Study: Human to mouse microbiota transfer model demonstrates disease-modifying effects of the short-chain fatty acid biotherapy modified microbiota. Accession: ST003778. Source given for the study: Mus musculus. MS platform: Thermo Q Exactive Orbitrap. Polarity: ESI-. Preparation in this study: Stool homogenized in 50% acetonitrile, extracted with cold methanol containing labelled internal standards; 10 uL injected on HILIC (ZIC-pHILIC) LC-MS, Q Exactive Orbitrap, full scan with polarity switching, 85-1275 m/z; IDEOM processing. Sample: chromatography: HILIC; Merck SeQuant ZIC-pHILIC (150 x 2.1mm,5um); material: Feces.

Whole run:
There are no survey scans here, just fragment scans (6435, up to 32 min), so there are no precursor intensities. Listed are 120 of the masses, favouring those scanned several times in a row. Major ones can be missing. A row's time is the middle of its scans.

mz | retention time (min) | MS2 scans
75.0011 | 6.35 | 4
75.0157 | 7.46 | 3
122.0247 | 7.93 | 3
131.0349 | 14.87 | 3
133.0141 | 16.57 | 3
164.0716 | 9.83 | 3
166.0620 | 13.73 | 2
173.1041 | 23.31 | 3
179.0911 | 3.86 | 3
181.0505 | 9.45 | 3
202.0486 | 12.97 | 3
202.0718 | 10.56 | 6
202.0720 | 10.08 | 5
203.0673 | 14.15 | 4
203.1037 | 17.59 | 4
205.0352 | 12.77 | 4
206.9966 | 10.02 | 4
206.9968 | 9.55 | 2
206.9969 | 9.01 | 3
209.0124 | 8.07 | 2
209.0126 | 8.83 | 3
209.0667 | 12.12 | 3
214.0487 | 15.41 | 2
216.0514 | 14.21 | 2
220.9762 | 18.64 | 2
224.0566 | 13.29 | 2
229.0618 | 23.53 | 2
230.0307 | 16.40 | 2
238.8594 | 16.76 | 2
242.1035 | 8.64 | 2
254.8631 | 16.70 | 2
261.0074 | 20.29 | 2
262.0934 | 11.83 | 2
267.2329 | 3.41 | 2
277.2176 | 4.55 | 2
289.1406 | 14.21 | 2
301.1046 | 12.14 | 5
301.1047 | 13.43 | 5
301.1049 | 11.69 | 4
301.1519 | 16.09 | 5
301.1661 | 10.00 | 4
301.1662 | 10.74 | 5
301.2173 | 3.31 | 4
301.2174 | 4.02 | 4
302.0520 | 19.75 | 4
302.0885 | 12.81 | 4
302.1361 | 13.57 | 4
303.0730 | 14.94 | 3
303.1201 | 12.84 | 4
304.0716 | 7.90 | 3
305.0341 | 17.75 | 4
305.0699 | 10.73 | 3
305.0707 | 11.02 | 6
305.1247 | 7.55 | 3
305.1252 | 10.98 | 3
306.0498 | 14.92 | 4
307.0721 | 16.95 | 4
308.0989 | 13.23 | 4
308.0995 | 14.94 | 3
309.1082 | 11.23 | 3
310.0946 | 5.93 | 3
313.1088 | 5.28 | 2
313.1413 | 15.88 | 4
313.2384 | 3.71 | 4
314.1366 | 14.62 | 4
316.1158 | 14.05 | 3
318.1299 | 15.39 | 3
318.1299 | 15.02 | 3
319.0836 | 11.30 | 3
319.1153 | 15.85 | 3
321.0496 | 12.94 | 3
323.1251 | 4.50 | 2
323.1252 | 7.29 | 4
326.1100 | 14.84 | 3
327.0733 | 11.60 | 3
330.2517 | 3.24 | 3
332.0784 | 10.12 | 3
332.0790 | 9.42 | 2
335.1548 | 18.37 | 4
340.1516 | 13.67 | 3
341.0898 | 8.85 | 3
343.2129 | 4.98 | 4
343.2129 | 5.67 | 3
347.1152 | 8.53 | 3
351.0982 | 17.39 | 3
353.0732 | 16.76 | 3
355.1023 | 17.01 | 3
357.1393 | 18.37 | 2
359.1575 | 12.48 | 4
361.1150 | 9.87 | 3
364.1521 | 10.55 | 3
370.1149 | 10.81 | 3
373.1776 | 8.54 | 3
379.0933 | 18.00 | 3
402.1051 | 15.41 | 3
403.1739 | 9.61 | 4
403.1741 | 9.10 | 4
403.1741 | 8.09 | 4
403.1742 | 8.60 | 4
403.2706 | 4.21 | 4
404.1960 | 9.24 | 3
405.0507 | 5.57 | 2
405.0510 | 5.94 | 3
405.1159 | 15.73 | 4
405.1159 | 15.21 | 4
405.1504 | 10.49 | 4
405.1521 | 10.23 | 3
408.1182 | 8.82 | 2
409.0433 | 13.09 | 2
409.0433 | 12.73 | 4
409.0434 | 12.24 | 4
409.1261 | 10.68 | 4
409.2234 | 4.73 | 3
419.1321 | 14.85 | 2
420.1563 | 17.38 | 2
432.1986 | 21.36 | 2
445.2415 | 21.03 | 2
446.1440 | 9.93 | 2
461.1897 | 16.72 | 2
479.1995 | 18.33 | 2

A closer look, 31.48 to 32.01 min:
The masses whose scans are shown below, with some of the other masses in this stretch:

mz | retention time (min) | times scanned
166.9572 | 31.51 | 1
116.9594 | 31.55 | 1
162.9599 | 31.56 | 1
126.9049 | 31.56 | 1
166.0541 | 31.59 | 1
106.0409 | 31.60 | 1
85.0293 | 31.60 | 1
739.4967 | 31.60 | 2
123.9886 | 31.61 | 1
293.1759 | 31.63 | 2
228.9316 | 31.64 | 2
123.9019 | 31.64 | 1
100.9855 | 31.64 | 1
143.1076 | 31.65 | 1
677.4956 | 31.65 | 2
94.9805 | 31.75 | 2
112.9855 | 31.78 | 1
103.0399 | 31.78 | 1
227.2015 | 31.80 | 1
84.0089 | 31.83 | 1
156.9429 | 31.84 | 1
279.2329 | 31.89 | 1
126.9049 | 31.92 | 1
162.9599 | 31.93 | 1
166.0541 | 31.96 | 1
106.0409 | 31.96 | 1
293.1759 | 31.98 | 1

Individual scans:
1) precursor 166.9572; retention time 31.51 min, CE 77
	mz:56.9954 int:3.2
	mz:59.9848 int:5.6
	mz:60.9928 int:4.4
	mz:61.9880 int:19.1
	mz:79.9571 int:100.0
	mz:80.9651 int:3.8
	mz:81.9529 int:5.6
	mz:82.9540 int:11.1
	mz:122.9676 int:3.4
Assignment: Likely inorganic or metal-containing ion.

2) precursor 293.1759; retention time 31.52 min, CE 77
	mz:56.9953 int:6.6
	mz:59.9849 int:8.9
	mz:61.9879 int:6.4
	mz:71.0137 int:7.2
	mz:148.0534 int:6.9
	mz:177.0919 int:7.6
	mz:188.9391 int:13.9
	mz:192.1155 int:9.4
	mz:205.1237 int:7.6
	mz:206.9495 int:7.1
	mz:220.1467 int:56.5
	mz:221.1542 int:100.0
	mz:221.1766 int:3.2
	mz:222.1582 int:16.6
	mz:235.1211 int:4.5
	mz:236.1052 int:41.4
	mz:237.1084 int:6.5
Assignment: C17H25O4-; most likely C17H26O4 as [M-H]-. No structure assigned.
Annotated peaks:
236.1052: C13H16O4-•
221.1542: C14H21O2- (loss of C3H4O2)
220.1467: C14H20O2-•
205.1237: C13H17O2- (loss of C4H8O2)
177.0919: C11H13O2-
71.0137: C3H3O2-
Possible structures for C17H26O4 [M-H]- (probability):
CC(C)(C)C1=CC(O)(CCC(=O)O)C=C(C(C)(C)C)C1=O (0.32)
2-(3,5-ditert-butyl-4-hydroxyphenoxy)propanoic acid, CC(Oc1cc(C(C)(C)C)c(O)c(C(C)(C)C)c1)C(=O)O (0.10)
not listed (0.58)

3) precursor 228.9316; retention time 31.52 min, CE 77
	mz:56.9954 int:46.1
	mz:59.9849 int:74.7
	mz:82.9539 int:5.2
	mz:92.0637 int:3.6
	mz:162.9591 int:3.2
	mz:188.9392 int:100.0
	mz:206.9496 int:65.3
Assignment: Likely inorganic or metal-containing ion.

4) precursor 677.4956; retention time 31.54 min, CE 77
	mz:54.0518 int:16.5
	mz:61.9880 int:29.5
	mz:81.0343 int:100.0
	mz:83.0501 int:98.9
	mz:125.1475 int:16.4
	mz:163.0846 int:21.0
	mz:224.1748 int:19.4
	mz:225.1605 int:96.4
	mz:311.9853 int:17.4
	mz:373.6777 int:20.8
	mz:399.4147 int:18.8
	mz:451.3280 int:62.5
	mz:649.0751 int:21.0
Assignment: Tentative composition C36H65N6O6-.
Annotated peaks:
451.3280: C24H43N4O4-
225.1605: C12H21N2O2-
224.1748: C10H20N6-•
83.0501: C5H7O-
81.0343: C5H5O-

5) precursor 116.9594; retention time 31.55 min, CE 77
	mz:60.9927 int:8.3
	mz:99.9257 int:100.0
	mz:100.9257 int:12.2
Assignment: Likely inorganic or metal-containing ion. The spectrum may be mixed.

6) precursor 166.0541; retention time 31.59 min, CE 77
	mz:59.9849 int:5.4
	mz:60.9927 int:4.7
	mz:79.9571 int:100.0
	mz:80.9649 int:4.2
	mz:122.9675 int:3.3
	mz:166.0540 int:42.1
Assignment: Ion C5H12NO3S-; neutral C5H13NO3S, RDBE 0; structure open.
Annotated peaks:
166.0540: precursor
80.9649: HO3S- (loss of C5H11N)
60.9927: CHO3-

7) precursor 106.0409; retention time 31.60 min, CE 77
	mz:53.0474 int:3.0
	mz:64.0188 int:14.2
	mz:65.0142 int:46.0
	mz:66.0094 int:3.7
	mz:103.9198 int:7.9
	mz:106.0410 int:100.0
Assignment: C5H4N3-; most likely C5H5N3 as [M-H]-. No structure assigned.
Annotated peaks:
106.0410: precursor
65.0142: C3HN2- (loss of C2H3N)
64.0188: C4H2N- (loss of CH2N2)
Possible structures for C5H5N3 [M-H]- (probability):
5H-imidazo[1,2-b]pyrazole, c1cn2[nH]ccc2n1 (0.11)
3-methyl-1,2,4-triazacyclohepta-2,4,6,7-tetraene, CC1=NN=C=CC=N1 (0.07)
not listed (0.82)

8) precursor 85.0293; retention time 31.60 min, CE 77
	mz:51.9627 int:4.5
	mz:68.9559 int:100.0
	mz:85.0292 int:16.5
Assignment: Ion formula C4H5O2-; adduct and structure open. May be an in-source fragment. The spectrum may be mixed.

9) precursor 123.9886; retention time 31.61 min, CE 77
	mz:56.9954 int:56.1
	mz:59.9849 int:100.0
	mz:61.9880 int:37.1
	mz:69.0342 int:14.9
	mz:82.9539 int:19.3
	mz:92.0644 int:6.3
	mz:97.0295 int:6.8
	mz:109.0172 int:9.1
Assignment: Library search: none. Formula: undetermined. The spectrum may be mixed.

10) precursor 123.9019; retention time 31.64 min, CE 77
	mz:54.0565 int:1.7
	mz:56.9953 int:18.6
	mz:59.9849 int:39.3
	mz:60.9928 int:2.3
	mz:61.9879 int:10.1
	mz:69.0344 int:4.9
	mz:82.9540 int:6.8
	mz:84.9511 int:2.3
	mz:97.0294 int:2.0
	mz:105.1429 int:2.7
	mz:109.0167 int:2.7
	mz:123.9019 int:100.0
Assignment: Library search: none. Formula: undetermined.

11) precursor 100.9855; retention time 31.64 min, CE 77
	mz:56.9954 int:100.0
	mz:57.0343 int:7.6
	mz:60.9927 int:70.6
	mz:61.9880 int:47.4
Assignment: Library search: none. Formula: undetermined. Mass differences fit CO2 to 56.9954.

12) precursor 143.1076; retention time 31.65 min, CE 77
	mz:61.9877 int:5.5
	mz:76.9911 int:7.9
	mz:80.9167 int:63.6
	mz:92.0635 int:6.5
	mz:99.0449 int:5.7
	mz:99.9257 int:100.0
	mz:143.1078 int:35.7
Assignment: C8H15O2-; most likely C8H16O2 as [M-H]-. No structure assigned. Much of the strong signal is not assigned to this ion. The spectrum may be mixed.

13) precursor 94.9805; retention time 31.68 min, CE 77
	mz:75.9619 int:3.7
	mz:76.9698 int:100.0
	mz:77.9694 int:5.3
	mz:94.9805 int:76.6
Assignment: Likely inorganic or metal-containing ion. This scan alone may not settle the call.

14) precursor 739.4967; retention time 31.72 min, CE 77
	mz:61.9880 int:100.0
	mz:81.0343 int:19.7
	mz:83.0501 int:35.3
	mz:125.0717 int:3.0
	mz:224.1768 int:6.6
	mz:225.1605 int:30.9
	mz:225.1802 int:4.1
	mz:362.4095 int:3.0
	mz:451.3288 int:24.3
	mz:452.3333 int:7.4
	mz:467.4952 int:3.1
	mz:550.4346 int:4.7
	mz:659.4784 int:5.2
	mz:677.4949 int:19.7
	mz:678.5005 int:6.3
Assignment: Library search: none. Formula: undetermined. Low-mass fragments fit 83.0501 C5H7O-, 81.0343 C5H5O-.

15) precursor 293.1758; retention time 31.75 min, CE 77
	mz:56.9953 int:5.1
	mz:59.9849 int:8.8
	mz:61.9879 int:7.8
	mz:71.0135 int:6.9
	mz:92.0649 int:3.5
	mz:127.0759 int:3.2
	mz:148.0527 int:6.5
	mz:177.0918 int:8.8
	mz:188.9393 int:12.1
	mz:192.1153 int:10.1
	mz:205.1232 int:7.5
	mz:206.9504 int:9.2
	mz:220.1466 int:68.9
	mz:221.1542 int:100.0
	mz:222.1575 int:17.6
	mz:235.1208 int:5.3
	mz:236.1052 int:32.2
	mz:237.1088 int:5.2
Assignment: C17H25O4-; most likely C17H26O4 as [M-H]-. No structure assigned.
Annotated peaks:
236.1052: C13H16O4-•
221.1542: C14H21O2- (loss of C3H4O2)
220.1466: C14H20O2-•
205.1232: C13H17O2- (loss of C4H8O2)
192.1153: C12H16O2-•
177.0918: C11H13O2-
71.0135: C3H3O2-
Possible structures for C17H26O4 [M-H]- (probability):
CC(C)(C)C1=CC(O)(CCC(=O)O)C=C(C(C)(C)C)C1=O (0.32)
2-(3,5-ditert-butyl-4-hydroxyphenoxy)propanoic acid, CC(Oc1cc(C(C)(C)C)c(O)c(C(C)(C)C)c1)C(=O)O (0.10)
not listed (0.58)

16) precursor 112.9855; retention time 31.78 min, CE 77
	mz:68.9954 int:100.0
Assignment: [M-H]- of C2HF3O2; best candidate, uncertain: Trifluoroacetic acid, O=C(O)C(F)(F)F. Likely class: Carboxylic acids and derivatives.
Annotated peaks:
68.9954: CF3- (loss of CO2)
Possible structures for C2HF3O2 [M-H]- (probability):
Trifluoroacetic acid, O=C(O)C(F)(F)F (0.56)
2,2-difluoro-2-hydroxyacetyl fluoride, O=C(F)C(O)(F)F (0.11)
3,3,4-trifluorodioxetane, FC1OOC1(F)F (0.04)
not listed (0.29)

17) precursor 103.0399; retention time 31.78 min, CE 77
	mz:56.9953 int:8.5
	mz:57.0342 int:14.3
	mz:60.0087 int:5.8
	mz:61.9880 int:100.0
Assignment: Ion formula C4H7O3-; adduct and structure open. Much of the strong signal is not assigned to this ion.

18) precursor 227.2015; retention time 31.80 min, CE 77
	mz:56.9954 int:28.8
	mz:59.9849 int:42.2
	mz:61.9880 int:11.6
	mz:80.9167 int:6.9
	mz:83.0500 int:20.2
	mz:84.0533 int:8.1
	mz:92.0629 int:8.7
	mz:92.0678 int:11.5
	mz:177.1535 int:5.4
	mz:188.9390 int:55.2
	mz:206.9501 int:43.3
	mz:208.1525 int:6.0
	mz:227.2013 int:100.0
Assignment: Tentative composition C14H27O2-. Much of the strong signal is not assigned to this ion.

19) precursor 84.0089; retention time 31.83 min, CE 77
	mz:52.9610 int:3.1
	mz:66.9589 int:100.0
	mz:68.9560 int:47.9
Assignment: Tentative composition C3H2NO2-.

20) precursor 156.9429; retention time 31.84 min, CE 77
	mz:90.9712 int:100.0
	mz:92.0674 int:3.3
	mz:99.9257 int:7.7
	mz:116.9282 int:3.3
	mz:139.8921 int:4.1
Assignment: Likely inorganic or metal-containing ion. The spectrum may be mixed.

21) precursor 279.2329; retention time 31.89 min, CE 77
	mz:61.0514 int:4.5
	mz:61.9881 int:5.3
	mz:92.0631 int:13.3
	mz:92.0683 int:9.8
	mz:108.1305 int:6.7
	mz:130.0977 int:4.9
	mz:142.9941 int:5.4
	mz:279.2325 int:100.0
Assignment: Tentative composition C18H31O2-.

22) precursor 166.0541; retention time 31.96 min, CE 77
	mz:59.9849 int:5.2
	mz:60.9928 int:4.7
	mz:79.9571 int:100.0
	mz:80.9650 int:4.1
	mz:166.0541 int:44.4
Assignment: C5H12NO3S-; most likely C5H13NO3S as [M-H]-. No structure assigned.
Annotated peaks:
166.0541: precursor
80.9650: HO3S- (loss of C5H11N)
60.9928: CHO3-
Possible structures for C5H13NO3S [M-H]- (probability):
2-(propylamino)ethanesulfonic acid, CCCNCCS(=O)(=O)O (0.08)
2-(propan-2-ylamino)ethanesulfonic acid, CC(C)NCCS(=O)(=O)O (0.04)
not listed (0.88)

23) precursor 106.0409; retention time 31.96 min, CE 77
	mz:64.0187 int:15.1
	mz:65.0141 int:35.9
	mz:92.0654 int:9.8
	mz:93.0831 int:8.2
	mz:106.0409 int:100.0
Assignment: C5H4N3-; most likely C5H5N3 as [M-H]-. No structure assigned.
Annotated peaks:
106.0409: precursor
65.0141: C3HN2- (loss of C2H3N)
64.0187: C4H2N- (loss of CH2N2)

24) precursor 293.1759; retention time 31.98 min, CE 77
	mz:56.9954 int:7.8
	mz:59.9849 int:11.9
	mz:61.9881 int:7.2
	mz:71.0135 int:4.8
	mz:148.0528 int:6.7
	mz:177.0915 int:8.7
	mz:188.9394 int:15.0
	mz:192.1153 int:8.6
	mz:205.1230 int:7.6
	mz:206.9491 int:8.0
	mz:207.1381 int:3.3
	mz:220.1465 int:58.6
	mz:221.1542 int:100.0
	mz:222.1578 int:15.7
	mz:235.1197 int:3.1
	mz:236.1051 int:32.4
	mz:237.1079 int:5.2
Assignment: C17H25O4-; most likely C17H26O4 as [M-H]-. No structure assigned.
Annotated peaks:
236.1051: C13H16O4-•
221.1542: C14H21O2- (loss of C3H4O2)
220.1465: C14H20O2-•
205.1230: C13H17O2- (loss of C4H8O2)
177.0915: C11H13O2-
71.0135: C3H3O2-
Possible structures for C17H26O4 [M-H]- (probability):
CC(C)(C)C1=CC(O)(CCC(=O)O)C=C(C(C)(C)C)C1=O (0.32)
2-(3,5-ditert-butyl-4-hydroxyphenoxy)propanoic acid, CC(Oc1cc(C(C)(C)C)c(O)c(C(C)(C)C)c1)C(=O)O (0.10)
not listed (0.58)

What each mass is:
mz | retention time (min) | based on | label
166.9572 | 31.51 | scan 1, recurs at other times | probably an inorganic or metal-containing ion (perhaps background, or a peak's tail)
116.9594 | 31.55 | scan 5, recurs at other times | probably an inorganic or metal-containing ion (perhaps background, or a peak's tail)
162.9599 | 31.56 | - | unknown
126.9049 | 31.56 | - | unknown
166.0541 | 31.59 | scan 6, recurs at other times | C5H12NO3S- (perhaps background, or a peak's tail)
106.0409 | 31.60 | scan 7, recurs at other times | probably C5H5N3 [M-H]- (perhaps background, or a peak's tail)
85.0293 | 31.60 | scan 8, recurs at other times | probably C4H5O2- (the spectrum may be mixed) (perhaps background, or a peak's tail)
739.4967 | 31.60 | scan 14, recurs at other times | unknown (perhaps background, or a peak's tail)
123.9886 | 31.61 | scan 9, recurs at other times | unknown (perhaps background, or a peak's tail)
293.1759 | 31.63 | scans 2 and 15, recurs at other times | probably C17H26O4 [M-H]- (perhaps background, or a peak's tail)
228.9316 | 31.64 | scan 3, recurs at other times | probably an inorganic or metal-containing ion (perhaps background, or a peak's tail)
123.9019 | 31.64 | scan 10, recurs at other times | unknown (perhaps background, or a peak's tail)
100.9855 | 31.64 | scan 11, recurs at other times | unknown (perhaps background, or a peak's tail)
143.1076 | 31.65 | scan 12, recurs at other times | probably C8H16O2 [M-H]- (the spectrum may be mixed) (perhaps background, or a peak's tail)
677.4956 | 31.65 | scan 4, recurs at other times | tentatively C36H65N6O6- (perhaps background, or a peak's tail)
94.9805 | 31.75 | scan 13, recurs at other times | probably an inorganic or metal-containing ion (perhaps background, or a peak's tail)
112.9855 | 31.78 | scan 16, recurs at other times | tentatively Trifluoroacetic acid, C2HF3O2 [M-H]-, usually a lab contaminant (perhaps background, or a peak's tail)
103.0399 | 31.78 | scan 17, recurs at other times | probably C4H7O3- (the spectrum may be mixed) (perhaps background, or a peak's tail)
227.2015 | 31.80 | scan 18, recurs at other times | tentatively C14H27O2- (the spectrum may be mixed) (perhaps background, or a peak's tail)
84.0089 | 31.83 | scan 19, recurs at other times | tentatively C3H2NO2- (perhaps background, or a peak's tail)
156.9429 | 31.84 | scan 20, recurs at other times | probably an inorganic or metal-containing ion (perhaps background, or a peak's tail)
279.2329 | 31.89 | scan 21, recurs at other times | tentatively C18H31O2- (perhaps background, or a peak's tail)
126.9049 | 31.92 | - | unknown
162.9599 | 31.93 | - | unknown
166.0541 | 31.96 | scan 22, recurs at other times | probably C5H13NO3S [M-H]- (perhaps background, or a peak's tail)
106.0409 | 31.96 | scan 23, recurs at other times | probably C5H5N3 [M-H]- (perhaps background, or a peak's tail)
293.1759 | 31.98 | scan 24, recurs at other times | probably C17H26O4 [M-H]- (perhaps background, or a peak's tail)